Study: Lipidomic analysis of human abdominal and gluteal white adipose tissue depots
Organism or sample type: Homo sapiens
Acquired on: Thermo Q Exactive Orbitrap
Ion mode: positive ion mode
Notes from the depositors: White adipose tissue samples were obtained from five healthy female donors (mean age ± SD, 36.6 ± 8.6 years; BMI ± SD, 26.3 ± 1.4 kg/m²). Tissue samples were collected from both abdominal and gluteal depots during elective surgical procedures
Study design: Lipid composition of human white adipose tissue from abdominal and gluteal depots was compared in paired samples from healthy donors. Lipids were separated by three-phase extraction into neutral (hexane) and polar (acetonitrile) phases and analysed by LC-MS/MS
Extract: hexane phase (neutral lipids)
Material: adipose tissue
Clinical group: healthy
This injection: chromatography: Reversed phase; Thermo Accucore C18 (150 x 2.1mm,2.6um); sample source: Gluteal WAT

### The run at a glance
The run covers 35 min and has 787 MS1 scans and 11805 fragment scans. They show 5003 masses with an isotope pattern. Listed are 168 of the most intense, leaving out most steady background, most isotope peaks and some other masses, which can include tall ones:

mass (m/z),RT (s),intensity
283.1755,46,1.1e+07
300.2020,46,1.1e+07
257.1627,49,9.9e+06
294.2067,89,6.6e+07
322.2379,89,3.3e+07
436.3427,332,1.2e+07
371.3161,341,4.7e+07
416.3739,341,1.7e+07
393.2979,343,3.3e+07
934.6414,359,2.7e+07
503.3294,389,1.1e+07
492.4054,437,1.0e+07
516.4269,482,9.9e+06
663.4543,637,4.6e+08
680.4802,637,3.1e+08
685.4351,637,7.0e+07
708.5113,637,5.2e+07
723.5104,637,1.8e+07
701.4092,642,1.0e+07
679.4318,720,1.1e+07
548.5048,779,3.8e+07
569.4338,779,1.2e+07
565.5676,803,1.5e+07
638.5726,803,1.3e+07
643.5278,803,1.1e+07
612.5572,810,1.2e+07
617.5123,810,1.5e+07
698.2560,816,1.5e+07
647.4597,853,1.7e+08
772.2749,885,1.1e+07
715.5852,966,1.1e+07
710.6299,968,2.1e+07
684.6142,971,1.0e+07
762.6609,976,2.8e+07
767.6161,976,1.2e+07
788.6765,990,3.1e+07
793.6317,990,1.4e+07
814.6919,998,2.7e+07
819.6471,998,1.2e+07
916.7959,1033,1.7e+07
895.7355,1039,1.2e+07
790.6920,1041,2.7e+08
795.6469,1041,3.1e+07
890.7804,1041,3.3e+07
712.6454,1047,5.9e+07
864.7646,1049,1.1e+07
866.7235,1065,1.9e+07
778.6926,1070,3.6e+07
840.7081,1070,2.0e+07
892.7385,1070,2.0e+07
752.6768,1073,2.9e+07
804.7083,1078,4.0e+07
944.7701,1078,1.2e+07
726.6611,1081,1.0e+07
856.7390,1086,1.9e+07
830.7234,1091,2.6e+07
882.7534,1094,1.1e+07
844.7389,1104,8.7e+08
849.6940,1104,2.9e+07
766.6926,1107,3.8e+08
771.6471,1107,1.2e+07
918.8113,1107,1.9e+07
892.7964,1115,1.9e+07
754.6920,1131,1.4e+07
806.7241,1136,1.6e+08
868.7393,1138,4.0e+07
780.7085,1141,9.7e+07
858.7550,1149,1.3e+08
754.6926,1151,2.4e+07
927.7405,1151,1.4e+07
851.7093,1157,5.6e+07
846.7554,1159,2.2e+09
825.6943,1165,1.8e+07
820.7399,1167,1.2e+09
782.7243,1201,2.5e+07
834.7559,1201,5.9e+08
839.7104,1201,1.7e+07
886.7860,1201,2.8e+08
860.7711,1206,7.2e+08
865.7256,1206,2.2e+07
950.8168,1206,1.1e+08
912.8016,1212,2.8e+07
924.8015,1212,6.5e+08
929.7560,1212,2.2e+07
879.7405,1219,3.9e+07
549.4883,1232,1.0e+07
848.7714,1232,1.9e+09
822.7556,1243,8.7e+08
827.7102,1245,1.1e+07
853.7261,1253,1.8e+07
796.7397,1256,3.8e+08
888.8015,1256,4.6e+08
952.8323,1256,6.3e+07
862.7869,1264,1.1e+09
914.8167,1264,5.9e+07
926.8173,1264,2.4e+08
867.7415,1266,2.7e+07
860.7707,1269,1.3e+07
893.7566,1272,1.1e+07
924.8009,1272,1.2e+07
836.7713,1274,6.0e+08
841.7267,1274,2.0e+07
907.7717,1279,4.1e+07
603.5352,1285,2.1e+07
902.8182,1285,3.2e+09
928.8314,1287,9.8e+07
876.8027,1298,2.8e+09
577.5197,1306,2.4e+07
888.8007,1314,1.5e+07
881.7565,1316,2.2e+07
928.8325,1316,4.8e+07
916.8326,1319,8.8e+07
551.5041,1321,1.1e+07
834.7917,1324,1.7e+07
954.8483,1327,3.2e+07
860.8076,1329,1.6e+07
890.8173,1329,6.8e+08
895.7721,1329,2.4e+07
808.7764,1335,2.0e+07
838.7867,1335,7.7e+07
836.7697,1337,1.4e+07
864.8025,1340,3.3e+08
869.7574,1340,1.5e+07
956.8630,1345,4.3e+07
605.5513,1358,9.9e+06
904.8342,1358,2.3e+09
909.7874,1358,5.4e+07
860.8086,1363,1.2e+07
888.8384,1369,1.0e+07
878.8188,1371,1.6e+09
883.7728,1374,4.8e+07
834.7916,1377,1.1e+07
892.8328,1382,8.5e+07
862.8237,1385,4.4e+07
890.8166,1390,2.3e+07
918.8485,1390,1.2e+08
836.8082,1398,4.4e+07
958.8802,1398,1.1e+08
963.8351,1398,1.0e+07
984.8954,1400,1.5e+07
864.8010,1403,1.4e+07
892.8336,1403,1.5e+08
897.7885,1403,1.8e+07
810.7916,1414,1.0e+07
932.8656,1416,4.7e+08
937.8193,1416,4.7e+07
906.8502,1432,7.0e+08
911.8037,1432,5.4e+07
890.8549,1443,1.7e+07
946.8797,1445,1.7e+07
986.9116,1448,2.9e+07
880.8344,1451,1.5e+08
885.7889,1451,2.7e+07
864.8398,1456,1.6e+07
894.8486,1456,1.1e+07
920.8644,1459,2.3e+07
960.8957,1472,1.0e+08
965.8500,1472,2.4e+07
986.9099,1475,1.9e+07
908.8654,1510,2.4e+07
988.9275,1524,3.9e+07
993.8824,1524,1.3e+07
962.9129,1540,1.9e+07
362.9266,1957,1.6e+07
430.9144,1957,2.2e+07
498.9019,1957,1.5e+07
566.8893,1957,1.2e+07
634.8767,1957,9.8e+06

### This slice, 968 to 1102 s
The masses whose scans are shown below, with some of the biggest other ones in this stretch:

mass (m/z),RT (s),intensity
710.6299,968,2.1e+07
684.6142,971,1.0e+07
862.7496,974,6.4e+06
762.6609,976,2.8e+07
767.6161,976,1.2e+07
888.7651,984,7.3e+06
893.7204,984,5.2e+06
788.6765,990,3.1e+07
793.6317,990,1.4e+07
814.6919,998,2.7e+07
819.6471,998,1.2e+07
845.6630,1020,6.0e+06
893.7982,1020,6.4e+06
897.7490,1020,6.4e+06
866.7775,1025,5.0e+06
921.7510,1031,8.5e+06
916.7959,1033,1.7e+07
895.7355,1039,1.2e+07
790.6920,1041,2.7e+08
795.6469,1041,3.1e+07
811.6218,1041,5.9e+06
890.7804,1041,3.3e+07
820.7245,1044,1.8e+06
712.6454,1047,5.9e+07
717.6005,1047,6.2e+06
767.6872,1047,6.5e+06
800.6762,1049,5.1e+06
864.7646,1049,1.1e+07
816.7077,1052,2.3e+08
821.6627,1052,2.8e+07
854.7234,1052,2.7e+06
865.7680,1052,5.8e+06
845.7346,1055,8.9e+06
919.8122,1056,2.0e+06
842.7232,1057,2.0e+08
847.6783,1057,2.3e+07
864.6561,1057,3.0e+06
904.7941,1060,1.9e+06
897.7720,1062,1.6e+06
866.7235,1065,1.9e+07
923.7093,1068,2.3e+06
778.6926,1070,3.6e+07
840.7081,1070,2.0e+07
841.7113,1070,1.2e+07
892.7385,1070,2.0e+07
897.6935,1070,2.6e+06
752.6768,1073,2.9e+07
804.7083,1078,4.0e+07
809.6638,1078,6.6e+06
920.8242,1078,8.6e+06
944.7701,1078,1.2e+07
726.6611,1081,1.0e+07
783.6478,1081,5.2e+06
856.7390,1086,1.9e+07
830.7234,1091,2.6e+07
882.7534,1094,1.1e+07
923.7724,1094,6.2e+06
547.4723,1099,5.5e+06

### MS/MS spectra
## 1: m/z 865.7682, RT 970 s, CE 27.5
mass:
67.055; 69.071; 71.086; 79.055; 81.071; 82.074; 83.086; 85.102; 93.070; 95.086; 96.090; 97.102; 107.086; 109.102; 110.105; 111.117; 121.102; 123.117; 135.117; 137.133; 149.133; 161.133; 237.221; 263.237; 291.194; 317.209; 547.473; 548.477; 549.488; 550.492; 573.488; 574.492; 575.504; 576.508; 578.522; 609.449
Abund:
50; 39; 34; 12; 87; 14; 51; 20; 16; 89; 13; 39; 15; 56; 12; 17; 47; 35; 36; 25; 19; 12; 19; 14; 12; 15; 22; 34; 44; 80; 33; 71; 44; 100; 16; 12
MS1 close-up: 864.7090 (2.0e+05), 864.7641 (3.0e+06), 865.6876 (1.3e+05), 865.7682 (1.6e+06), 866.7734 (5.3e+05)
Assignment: The ion is C53H102NO7+. Class: Glycerolipids. The selected precursor is its M+1 isotope peak.

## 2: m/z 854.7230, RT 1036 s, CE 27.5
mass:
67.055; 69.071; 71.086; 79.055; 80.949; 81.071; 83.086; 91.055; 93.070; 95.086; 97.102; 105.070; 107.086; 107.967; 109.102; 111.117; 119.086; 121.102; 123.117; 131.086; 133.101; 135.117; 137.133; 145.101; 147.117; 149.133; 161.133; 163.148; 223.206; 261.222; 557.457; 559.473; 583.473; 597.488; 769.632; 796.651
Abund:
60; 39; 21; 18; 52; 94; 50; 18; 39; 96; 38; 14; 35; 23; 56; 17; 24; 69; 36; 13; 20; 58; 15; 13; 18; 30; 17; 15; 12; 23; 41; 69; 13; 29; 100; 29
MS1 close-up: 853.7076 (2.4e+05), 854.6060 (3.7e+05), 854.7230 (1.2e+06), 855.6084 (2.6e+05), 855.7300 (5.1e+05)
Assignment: The ion is C54H96NO6+. Class: Glycerolipids.
Annotated peaks: 67.055: C5H7+; 69.071: C5H9+; 71.086: C5H11+; 79.055: C6H7+; 81.071: C6H9+; 83.086: C6H11+; 91.055: C7H7+; 93.070: C7H9+; 95.086: C7H11+; 97.102: C7H13+; 105.070: C8H9+; 107.086: C8H11+; 109.102: C8H13+; 111.117: C8H15+; 119.086: C9H11+; 131.086: C10H11+; 133.101: C10H13+; 137.133: C10H17+; 145.101: C11H13+; 147.117: C11H15+; 161.133: C12H17+; 163.148: C12H19+; 223.206: C15H27O+; 261.222: C18H29O+; 557.457: C36H61O4+; 559.473: C36H63O4+; 583.473: C38H63O4+; 597.488: C39H65O4+; 796.651: C50H86NO6+

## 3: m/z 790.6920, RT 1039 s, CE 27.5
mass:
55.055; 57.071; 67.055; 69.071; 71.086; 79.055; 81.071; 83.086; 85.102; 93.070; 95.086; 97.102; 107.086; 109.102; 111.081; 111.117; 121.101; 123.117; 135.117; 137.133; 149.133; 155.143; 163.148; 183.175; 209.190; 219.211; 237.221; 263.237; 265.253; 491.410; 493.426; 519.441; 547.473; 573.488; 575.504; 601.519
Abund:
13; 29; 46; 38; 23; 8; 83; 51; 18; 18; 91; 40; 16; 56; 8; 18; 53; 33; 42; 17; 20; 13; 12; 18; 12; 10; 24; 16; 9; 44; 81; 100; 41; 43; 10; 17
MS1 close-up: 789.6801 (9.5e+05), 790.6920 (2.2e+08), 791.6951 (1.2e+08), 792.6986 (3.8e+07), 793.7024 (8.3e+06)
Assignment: [M+NH4]+ of TG 46:3, C49H88O6 (rule-based lipid annotation).
Annotated peaks: 55.055: C4H7+; 57.071: C4H9+; 67.055: C5H7+; 69.071: C5H9+; 71.086: C5H11+; 79.055: C6H7+; 81.071: C6H9+; 83.086: C6H11+; 85.102: C6H13+; 93.070: C7H9+; 95.086: C7H11+; 97.102: C7H13+; 107.086: C8H11+; 109.102: C8H13+; 111.081: C7H11O+; 111.117: C8H15+; 137.133: C10H17+; 155.143: C10H19O+; 163.148: C12H19+; 183.175: C12H23O+; 209.190: C14H25O+; 219.211: C16H27+; 237.221: C16H29O+; 263.237: C18H31O+; 265.253: C18H33O+; 491.410: C31H55O4+; 493.426: C31H57O4+; 519.441: C33H59O4+; 547.473: C35H63O4+; 573.488: C37H65O4+; 575.504: C37H67O4+; 601.519: C39H69O4+

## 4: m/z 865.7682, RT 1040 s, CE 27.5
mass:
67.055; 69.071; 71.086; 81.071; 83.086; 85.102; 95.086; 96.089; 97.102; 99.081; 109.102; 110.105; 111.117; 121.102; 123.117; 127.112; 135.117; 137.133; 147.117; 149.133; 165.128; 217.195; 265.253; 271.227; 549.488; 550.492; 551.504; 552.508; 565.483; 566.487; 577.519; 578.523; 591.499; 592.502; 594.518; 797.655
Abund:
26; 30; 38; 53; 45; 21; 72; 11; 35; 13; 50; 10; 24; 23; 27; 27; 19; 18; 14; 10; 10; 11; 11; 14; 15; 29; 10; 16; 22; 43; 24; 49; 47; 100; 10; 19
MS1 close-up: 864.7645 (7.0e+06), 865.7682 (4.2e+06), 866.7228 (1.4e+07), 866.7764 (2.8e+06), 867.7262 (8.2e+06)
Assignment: The ion is C53H102NO7+. Class: Glycerolipids. The selected precursor is its M+1 isotope peak.

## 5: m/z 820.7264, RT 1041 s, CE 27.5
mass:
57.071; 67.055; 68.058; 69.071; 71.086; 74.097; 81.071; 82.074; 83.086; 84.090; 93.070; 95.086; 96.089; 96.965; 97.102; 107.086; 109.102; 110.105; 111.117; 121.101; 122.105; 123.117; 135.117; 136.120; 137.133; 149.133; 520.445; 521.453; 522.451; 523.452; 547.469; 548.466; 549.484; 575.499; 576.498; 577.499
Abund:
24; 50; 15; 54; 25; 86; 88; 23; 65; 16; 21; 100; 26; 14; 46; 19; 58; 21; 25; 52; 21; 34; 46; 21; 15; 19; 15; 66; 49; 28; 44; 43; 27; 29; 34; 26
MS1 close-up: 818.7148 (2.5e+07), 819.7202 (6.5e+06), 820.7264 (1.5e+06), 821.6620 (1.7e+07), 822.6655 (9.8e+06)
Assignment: By mass alone: 137.133 C10H17+, 111.117 C8H15+, 109.102 C8H13+, 107.086 C8H11+, 97.102 C7H13+, 95.086 C7H11+, 93.070 C7H9+, 83.086 C6H11+, 81.071 C6H9+, 74.097 C4H12N+, 71.086 C5H11+, 69.071 C5H9+, 67.055 C5H7+.

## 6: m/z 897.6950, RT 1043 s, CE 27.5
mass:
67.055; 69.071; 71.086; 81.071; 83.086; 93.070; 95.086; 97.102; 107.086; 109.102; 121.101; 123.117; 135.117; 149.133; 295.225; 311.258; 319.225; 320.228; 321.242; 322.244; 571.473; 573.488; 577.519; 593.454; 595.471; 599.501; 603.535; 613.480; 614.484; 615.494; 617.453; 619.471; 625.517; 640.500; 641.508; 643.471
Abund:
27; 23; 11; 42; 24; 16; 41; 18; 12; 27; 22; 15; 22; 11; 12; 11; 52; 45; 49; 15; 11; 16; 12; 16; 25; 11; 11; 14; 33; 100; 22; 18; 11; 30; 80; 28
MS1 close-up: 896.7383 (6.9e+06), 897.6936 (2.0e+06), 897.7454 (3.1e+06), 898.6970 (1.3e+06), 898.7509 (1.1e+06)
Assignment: Best ion formula, uncertain: C57H94NaO6+. Class: Glycerolipids. The spectrum may be mixed.
Annotated peaks: 67.055: C5H7+; 69.071: C5H9+; 71.086: C5H11+; 81.071: C6H9+; 83.086: C6H11+; 93.070: C7H9+; 95.086: C7H11+; 97.102: C7H13+; 107.086: C8H11+; 109.102: C8H13+; 295.225: C16H32NaO3+; 311.258: C19H35O3+; 319.225: C18H32NaO3+; 321.242: C18H34NaO3+; 573.488: C35H66NaO4+; 577.519: C35H70NaO4+; 595.471: C37H64NaO4+; 619.471: C39H64NaO4+; 625.517: C39H70NaO4+; 643.471: C41H64NaO4+

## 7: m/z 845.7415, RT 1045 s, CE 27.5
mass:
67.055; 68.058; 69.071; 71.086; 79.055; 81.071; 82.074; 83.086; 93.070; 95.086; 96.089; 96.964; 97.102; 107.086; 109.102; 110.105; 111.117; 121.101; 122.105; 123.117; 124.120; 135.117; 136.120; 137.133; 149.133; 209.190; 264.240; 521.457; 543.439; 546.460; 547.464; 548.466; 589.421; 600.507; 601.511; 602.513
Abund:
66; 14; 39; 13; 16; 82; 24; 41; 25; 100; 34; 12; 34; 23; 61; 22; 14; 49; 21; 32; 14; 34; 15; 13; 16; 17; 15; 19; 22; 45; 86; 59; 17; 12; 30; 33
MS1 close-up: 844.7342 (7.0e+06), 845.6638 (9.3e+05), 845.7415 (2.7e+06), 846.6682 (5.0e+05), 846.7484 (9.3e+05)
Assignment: Best ion formula, uncertain: C53H98NO6+. The selected precursor is its M+1 isotope peak.

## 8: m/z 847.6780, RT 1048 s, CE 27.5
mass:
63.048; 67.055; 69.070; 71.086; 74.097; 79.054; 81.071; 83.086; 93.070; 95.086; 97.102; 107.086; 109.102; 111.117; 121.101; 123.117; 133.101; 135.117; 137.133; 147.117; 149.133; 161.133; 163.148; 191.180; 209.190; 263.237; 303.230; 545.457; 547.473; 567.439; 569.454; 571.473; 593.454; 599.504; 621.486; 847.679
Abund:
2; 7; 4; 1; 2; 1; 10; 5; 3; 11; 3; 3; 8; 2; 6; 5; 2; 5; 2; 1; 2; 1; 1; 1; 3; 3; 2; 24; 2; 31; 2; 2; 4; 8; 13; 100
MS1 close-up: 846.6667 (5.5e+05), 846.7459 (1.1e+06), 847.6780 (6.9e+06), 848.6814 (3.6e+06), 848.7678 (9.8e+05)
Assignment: Best ion formula, uncertain: C53H92NaO6+.
Annotated peaks: 67.055: C5H7+; 69.070: C5H9+; 71.086: C5H11+; 79.054: C6H7+; 81.071: C6H9+; 83.086: C6H11+; 93.070: C7H9+; 95.086: C7H11+; 97.102: C7H13+; 107.086: C8H11+; 109.102: C8H13+; 111.117: C8H15+; 133.101: C10H13+; 137.133: C10H17+; 147.117: C11H15+; 161.133: C12H17+; 163.148: C12H19+; 191.180: C14H23+; 209.190: C14H25O+; 263.237: C18H31O+; 303.230: C18H32NaO2+; 567.439: C35H60NaO4+; 593.454: C37H62NaO4+; 621.486: C39H66NaO4+; 847.679: precursor

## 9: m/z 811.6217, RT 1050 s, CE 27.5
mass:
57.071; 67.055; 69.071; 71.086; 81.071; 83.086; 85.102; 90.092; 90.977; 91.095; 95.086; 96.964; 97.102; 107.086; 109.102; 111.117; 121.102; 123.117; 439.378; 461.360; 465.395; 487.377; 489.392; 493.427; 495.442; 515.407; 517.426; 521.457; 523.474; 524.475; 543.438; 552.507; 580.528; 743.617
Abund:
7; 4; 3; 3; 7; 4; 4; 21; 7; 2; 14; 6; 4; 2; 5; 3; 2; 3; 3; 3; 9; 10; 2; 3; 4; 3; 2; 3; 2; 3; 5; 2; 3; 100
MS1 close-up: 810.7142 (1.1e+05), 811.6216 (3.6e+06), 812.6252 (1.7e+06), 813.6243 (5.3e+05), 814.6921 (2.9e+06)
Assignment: Appears at about the same time as scan 3, and together they fit one molecule, C49H88O6, as [M+NH4]+ there and [M+K]+ here. The ion is then C49H88KO6+.

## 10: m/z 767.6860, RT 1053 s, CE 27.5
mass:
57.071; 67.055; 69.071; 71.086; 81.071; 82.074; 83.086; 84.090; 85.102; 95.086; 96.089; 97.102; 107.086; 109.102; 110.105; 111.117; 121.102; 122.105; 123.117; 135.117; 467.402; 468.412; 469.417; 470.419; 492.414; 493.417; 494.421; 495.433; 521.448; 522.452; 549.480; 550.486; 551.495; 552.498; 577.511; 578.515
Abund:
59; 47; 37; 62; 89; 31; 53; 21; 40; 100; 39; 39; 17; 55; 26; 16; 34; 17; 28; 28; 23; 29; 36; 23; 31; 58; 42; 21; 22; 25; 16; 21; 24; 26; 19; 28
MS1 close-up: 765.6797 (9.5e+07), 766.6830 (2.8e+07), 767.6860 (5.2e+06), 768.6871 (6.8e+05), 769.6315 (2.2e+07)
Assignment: Best ion formula, uncertain: C46H91N2O6+. Another ion of the same compound would help confirm this.
Annotated peaks: 57.071: C4H9+; 67.055: C5H7+; 69.071: C5H9+; 71.086: C5H11+; 81.071: C6H9+; 83.086: C6H11+; 85.102: C6H13+; 95.086: C7H11+; 97.102: C7H13+; 107.086: C8H11+; 109.102: C8H13+; 111.117: C8H15+; 494.421: C30H56NO4+; 522.452: C32H60NO4+; 550.486: C34H64NO4+; 577.511: C36H67NO4+•; 578.515: C36H68NO4+

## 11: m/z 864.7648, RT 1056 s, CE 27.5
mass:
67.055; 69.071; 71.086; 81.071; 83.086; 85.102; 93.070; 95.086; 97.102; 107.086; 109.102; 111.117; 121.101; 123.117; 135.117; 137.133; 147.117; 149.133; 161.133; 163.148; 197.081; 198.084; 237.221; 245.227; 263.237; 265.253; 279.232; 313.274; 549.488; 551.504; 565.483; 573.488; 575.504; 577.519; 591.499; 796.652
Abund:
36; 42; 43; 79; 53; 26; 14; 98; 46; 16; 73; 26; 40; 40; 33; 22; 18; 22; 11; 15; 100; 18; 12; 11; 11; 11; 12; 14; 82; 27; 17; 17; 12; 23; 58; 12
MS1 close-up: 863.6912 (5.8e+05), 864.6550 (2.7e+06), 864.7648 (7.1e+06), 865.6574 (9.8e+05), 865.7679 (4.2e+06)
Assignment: Likely formula C53H98O7 ([M+NH4]+, ion C53H102NO7+). Class: Glycerolipids.
Annotated peaks: 67.055: C5H7+; 69.071: C5H9+; 71.086: C5H11+; 81.071: C6H9+; 83.086: C6H11+; 85.102: C6H13+; 93.070: C7H9+; 95.086: C7H11+; 97.102: C7H13+; 107.086: C8H11+; 109.102: C8H13+; 111.117: C8H15+; 137.133: C10H17+; 147.117: C11H15+; 161.133: C12H17+; 163.148: C12H19+; 197.081: C10H13O4+; 237.221: C16H29O+; 245.227: C18H29+; 263.237: C18H31O+; 265.253: C18H33O+; 279.232: C18H31O2+; 549.488: C35H65O4+; 551.504: C35H67O4+; 575.504: C37H67O4+; 577.519: C37H69O4+; 591.499: C37H67O5+

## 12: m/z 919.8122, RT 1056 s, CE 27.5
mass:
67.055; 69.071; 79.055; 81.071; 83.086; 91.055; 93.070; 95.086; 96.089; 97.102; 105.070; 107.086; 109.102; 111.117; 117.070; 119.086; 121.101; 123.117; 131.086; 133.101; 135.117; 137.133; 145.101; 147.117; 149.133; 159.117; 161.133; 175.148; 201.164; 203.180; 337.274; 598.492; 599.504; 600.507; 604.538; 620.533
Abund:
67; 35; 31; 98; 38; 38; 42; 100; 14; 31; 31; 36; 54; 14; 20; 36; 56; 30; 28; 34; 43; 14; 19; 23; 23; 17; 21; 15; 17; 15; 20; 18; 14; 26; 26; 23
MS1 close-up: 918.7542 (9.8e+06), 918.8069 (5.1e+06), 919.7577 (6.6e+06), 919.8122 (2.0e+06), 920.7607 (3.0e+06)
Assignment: Best ion formula, uncertain: C57H108NO7+. The spectrum may be mixed.

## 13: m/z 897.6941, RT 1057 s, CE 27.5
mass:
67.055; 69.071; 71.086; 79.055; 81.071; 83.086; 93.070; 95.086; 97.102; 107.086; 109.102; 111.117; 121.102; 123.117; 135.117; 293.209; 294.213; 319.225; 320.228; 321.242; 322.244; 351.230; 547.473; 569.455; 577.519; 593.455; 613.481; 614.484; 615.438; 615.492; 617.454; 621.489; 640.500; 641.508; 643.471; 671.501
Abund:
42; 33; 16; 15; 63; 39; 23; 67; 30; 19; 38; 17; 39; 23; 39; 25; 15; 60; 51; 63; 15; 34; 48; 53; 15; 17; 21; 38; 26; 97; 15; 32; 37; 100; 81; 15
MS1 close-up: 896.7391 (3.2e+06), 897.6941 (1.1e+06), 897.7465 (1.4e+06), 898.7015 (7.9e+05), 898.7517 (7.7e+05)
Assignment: Best ion formula, uncertain: C57H94NaO6+. The spectrum may be mixed.
Annotated peaks: 67.055: C5H7+; 69.071: C5H9+; 71.086: C5H11+; 79.055: C6H7+; 81.071: C6H9+; 83.086: C6H11+; 93.070: C7H9+; 95.086: C7H11+; 97.102: C7H13+; 107.086: C8H11+; 109.102: C8H13+; 111.117: C8H15+; 293.209: C16H30NaO3+; 319.225: C18H32NaO3+; 321.242: C18H34NaO3+; 351.230: C22H32NaO2+; 569.455: C35H62NaO4+; 577.519: C35H70NaO4+; 593.455: C37H62NaO4+; 613.481: C37H66NaO5+; 643.471: C41H64NaO4+; 671.501: C43H68NaO4+

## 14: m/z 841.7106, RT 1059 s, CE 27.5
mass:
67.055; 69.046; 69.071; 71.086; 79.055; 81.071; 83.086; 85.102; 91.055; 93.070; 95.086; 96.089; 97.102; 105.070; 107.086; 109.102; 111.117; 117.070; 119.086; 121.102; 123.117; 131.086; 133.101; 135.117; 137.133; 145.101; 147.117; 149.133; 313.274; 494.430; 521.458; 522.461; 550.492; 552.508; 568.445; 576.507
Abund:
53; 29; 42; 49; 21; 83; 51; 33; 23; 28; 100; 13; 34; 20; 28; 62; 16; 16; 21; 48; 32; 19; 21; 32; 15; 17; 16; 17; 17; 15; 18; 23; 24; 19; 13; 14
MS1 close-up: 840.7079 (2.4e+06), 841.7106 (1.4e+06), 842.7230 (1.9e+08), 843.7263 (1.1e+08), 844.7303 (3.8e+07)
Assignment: Best ion formula, uncertain: C53H94NO6+.

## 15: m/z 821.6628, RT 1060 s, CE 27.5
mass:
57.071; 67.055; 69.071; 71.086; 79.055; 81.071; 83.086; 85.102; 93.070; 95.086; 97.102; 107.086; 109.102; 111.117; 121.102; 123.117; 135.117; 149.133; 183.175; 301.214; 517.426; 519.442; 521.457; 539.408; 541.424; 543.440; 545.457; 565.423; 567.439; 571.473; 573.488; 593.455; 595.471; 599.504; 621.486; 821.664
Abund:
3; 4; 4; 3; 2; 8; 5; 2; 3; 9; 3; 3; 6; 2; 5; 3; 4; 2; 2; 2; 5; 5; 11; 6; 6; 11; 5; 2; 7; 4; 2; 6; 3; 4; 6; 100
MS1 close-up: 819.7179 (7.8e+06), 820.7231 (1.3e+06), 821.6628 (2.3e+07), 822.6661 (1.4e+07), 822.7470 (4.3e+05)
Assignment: Best ion formula, uncertain: C51H90NaO6+.
Annotated peaks: 57.071: C4H9+; 67.055: C5H7+; 69.071: C5H9+; 71.086: C5H11+; 79.055: C6H7+; 81.071: C6H9+; 83.086: C6H11+; 85.102: C6H13+; 93.070: C7H9+; 95.086: C7H11+; 97.102: C7H13+; 107.086: C8H11+; 109.102: C8H13+; 111.117: C8H15+; 183.175: C12H23O+; 301.214: C18H30NaO2+; 539.408: C33H56NaO4+; 541.424: C33H58NaO4+; 543.440: C33H60NaO4+; 565.423: C35H58NaO4+; 567.439: C35H60NaO4+; 593.455: C37H62NaO4+; 595.471: C37H64NaO4+; 621.486: C39H66NaO4+; 821.664: precursor

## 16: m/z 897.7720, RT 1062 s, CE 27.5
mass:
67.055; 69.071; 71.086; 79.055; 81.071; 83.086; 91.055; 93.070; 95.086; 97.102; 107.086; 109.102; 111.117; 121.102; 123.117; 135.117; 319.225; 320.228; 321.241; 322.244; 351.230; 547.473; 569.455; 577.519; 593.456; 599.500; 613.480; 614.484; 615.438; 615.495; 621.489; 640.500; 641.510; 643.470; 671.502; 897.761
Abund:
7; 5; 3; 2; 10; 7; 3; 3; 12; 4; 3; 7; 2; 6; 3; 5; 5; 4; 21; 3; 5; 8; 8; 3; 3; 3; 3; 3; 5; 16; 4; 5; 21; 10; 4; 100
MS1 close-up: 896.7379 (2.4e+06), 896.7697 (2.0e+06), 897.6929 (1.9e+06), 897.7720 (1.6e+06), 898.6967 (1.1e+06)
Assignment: The ion is C57H102NO6+. The selected precursor is its M+1 isotope peak. The spectrum may be mixed.

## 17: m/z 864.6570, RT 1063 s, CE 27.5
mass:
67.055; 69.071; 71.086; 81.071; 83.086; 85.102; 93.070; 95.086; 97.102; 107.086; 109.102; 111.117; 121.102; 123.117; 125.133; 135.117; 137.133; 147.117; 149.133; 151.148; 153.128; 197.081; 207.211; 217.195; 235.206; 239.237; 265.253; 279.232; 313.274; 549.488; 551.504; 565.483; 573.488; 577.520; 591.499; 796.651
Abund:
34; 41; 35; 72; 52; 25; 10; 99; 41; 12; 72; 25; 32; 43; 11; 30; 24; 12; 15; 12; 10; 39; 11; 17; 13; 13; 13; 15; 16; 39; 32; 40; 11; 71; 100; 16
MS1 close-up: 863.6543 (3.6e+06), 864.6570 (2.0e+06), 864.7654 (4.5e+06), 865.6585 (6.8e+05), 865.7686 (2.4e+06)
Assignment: By mass alone: 153.128 C10H17O+, 151.148 C11H19+, 147.117 C11H15+, 137.133 C10H17+, 125.133 C9H17+, 111.117 C8H15+, 109.102 C8H13+, 107.086 C8H11+, 97.102 C7H13+, 95.086 C7H11+, 93.070 C7H9+, 85.102 C6H13+, 83.086 C6H11+, 81.071 C6H9+, 71.086 C5H11+, 69.071 C5H9+, 67.055 C5H7+. The spectrum may be mixed.

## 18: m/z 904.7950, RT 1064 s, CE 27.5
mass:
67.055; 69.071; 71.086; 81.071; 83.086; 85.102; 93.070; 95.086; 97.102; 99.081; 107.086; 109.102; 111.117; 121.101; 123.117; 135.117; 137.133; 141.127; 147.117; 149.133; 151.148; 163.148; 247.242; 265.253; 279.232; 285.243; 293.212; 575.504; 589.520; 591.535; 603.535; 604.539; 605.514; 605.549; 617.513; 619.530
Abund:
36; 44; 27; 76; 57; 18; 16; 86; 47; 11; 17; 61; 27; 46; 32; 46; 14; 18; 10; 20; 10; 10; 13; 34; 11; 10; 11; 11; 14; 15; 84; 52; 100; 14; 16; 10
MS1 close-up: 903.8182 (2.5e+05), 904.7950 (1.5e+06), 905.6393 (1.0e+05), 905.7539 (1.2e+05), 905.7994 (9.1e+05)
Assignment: By mass alone: 151.148 C11H19+, 147.117 C11H15+, 137.133 C10H17+, 111.117 C8H15+, 109.102 C8H13+, 107.086 C8H11+, 99.081 C6H11O+, 97.102 C7H13+, 95.086 C7H11+, 93.070 C7H9+, 85.102 C6H13+, 83.086 C6H11+, 81.071 C6H9+, 71.086 C5H11+, 69.071 C5H9+, 67.055 C5H7+.

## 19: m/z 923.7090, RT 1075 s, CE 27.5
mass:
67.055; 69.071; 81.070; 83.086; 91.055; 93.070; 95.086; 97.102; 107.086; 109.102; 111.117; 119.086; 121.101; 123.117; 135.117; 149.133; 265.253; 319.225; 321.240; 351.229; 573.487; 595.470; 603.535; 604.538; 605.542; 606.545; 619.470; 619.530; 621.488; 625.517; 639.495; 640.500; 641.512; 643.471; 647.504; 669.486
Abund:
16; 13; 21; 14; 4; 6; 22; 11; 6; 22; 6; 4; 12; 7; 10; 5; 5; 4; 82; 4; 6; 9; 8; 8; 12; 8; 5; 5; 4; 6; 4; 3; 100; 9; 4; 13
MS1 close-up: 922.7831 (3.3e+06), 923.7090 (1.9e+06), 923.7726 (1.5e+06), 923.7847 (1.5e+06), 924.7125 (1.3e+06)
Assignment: The ion is C59H96NaO6+. Class: Glycerolipids. Another ion of the same compound would help confirm this. The spectrum may be mixed.
Annotated peaks: 67.055: C5H7+; 69.071: C5H9+; 81.070: C6H9+; 83.086: C6H11+; 93.070: C7H9+; 95.086: C7H11+; 97.102: C7H13+; 107.086: C8H11+; 109.102: C8H13+; 111.117: C8H15+; 265.253: C18H33O+; 319.225: C18H32NaO3+; 321.240: C18H34NaO3+; 573.487: C35H66NaO4+; 595.470: C37H64NaO4+; 619.470: C39H64NaO4+; 619.530: C37H72NaO5+; 643.471: C41H64NaO4+; 669.486: C43H66NaO4+

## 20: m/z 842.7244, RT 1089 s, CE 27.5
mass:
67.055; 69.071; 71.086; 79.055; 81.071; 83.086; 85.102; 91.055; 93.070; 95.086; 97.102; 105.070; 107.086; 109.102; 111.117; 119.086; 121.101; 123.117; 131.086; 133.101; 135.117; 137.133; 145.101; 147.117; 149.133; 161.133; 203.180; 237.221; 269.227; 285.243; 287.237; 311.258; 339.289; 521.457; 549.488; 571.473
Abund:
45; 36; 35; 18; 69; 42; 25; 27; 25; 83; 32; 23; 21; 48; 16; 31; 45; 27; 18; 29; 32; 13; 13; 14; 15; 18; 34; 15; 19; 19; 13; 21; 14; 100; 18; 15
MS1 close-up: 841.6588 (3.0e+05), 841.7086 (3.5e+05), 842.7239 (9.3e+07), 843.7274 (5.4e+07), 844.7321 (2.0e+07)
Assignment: Best ion formula, uncertain: C53H96NO6+.
Annotated peaks: 67.055: C5H7+; 69.071: C5H9+; 71.086: C5H11+; 79.055: C6H7+; 81.071: C6H9+; 83.086: C6H11+; 85.102: C6H13+; 91.055: C7H7+; 93.070: C7H9+; 95.086: C7H11+; 97.102: C7H13+; 105.070: C8H9+; 107.086: C8H11+; 109.102: C8H13+; 111.117: C8H15+; 119.086: C9H11+; 131.086: C10H11+; 133.101: C10H13+; 137.133: C10H17+; 145.101: C11H13+; 147.117: C11H15+; 161.133: C12H17+; 203.180: C15H23+; 237.221: C16H29O+; 269.227: C20H29+; 285.243: C17H33O3+; 287.237: C20H31O+; 311.258: C19H35O3+; 521.457: C33H61O4+; 549.488: C35H65O4+; 571.473: C37H63O4+

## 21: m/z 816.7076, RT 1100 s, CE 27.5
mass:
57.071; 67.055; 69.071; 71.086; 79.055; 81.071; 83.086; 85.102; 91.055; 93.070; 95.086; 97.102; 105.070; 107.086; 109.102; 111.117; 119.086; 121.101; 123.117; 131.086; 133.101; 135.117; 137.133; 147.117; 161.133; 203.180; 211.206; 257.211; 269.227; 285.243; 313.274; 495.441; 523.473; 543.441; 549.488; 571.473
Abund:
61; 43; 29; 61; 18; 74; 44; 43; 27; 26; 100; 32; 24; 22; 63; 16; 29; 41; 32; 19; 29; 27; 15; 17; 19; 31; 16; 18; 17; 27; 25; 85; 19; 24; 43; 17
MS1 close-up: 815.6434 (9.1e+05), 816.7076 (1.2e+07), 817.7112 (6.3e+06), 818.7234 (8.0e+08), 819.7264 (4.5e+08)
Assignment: triacylglycerol; TG 48:4; C51H90O6; [M+NH4]+.
Annotated peaks: 57.071: C4H9+; 67.055: C5H7+; 69.071: C5H9+; 71.086: C5H11+; 79.055: C6H7+; 81.071: C6H9+; 83.086: C6H11+; 85.102: C6H13+; 91.055: C7H7+; 93.070: C7H9+; 95.086: C7H11+; 97.102: C7H13+; 105.070: C8H9+; 107.086: C8H11+; 109.102: C8H13+; 111.117: C8H15+; 119.086: C9H11+; 131.086: C10H11+; 133.101: C10H13+; 137.133: C10H17+; 147.117: C11H15+; 161.133: C12H17+; 203.180: C15H23+; 211.206: C14H27O+; 269.227: C20H29+; 285.243: C17H33O3+; 495.441: C31H59O4+; 523.473: C33H63O4+; 543.441: C35H59O4+; 549.488: C35H65O4+; 571.473: C37H63O4+

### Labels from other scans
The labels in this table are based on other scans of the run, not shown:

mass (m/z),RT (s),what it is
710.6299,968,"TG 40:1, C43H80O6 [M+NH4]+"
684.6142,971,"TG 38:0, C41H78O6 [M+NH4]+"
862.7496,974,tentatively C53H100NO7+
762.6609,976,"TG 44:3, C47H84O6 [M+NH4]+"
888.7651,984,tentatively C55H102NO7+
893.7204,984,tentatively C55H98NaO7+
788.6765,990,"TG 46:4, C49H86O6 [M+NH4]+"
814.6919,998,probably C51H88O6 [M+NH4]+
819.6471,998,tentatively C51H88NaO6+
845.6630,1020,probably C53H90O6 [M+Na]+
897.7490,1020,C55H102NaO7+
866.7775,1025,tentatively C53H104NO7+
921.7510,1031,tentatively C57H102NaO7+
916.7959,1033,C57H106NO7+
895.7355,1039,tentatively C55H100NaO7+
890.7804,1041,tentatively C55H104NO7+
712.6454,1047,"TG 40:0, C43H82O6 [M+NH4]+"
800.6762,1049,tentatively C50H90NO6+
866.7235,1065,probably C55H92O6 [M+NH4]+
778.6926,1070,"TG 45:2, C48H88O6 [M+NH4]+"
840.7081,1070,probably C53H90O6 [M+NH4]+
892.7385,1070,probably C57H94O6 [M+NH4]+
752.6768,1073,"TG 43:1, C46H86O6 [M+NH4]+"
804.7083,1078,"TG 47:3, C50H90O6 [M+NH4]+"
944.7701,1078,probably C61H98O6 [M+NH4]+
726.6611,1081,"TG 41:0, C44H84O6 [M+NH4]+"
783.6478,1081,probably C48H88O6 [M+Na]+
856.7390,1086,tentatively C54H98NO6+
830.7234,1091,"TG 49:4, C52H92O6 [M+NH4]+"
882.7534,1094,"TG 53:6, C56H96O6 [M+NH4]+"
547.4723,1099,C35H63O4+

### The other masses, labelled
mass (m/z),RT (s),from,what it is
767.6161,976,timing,probably [M+Na]+ of the molecule that gives 762.6609 (TG 44:3)
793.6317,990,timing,probably [M+Na]+ of the molecule that gives 788.6765 (TG 46:4)
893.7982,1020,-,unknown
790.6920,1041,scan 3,"TG 46:3, C49H88O6 [M+NH4]+"
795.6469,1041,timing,probably [M+Na]+ of the molecule that gives 790.6920 (TG 46:3)
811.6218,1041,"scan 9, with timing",probably [M+K]+ of the molecule that gives 790.6920 (TG 46:3)
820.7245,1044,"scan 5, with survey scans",probably an isotope peak of 816.7077
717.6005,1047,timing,probably [M+Na]+ of the molecule that gives 712.6454 (TG 40:0)
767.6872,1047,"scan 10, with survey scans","probably an isotope peak of 764.6767, and not the ion that its scan alone suggests"
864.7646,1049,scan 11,probably C53H98O7 [M+NH4]+
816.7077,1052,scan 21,"TG 48:4, C51H90O6 [M+NH4]+"
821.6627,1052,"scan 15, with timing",probably [M+Na]+ of the molecule that gives 816.7077 (TG 48:4)
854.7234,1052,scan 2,C54H96NO6+
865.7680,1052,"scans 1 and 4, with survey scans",probably an isotope peak of 864.7646
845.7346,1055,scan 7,perhaps an isotope peak of C53H98NO6+
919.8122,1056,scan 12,perhaps an isotope peak of C57H108NO7+
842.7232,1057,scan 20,tentatively C53H96NO6+
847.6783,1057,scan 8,tentatively C53H92NaO6+
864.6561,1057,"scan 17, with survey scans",probably an isotope peak of 863.6534
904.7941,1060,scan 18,unknown
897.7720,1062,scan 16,perhaps an isotope peak of C57H102NO6+
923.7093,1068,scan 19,probably C59H96NaO6+ (the spectrum may be mixed)
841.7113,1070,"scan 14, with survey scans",probably an isotope peak of 840.7081
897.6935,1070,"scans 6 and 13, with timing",probably [M+Na]+ of the molecule that gives 892.7385 (C57H94O6)
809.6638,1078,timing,probably [M+Na]+ of the molecule that gives 804.7083 (TG 47:3)
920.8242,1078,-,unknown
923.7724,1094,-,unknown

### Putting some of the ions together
- At 976 s, 2 masses probably come from one molecule, TG 44:3 (C47H84O6): 762.6609 [M+NH4]+ and 767.6161 [M+Na]+.
- At 990 s, 2 masses probably come from one molecule, TG 46:4 (C49H86O6): 788.6765 [M+NH4]+ and 793.6317 [M+Na]+.
- At 1041 s, 3 masses probably come from one molecule, TG 46:3 (C49H88O6): 790.6920 [M+NH4]+, 795.6469 [M+Na]+ and 811.6218 [M+K]+.
- At 1047 s, 2 masses probably come from one molecule, TG 40:0 (C43H82O6): 712.6454 [M+NH4]+ and 717.6005 [M+Na]+.
- At 1052 s, 2 masses probably come from one molecule, TG 48:4 (C51H90O6): 816.7077 [M+NH4]+ and 821.6627 [M+Na]+.
- At 1070 s, 2 masses probably come from one molecule, C57H94O6: 892.7385 [M+NH4]+ and 897.6935 [M+Na]+.
- At 1078 s, 2 masses probably come from one molecule, TG 47:3 (C50H90O6): 804.7083 [M+NH4]+ and 809.6638 [M+Na]+.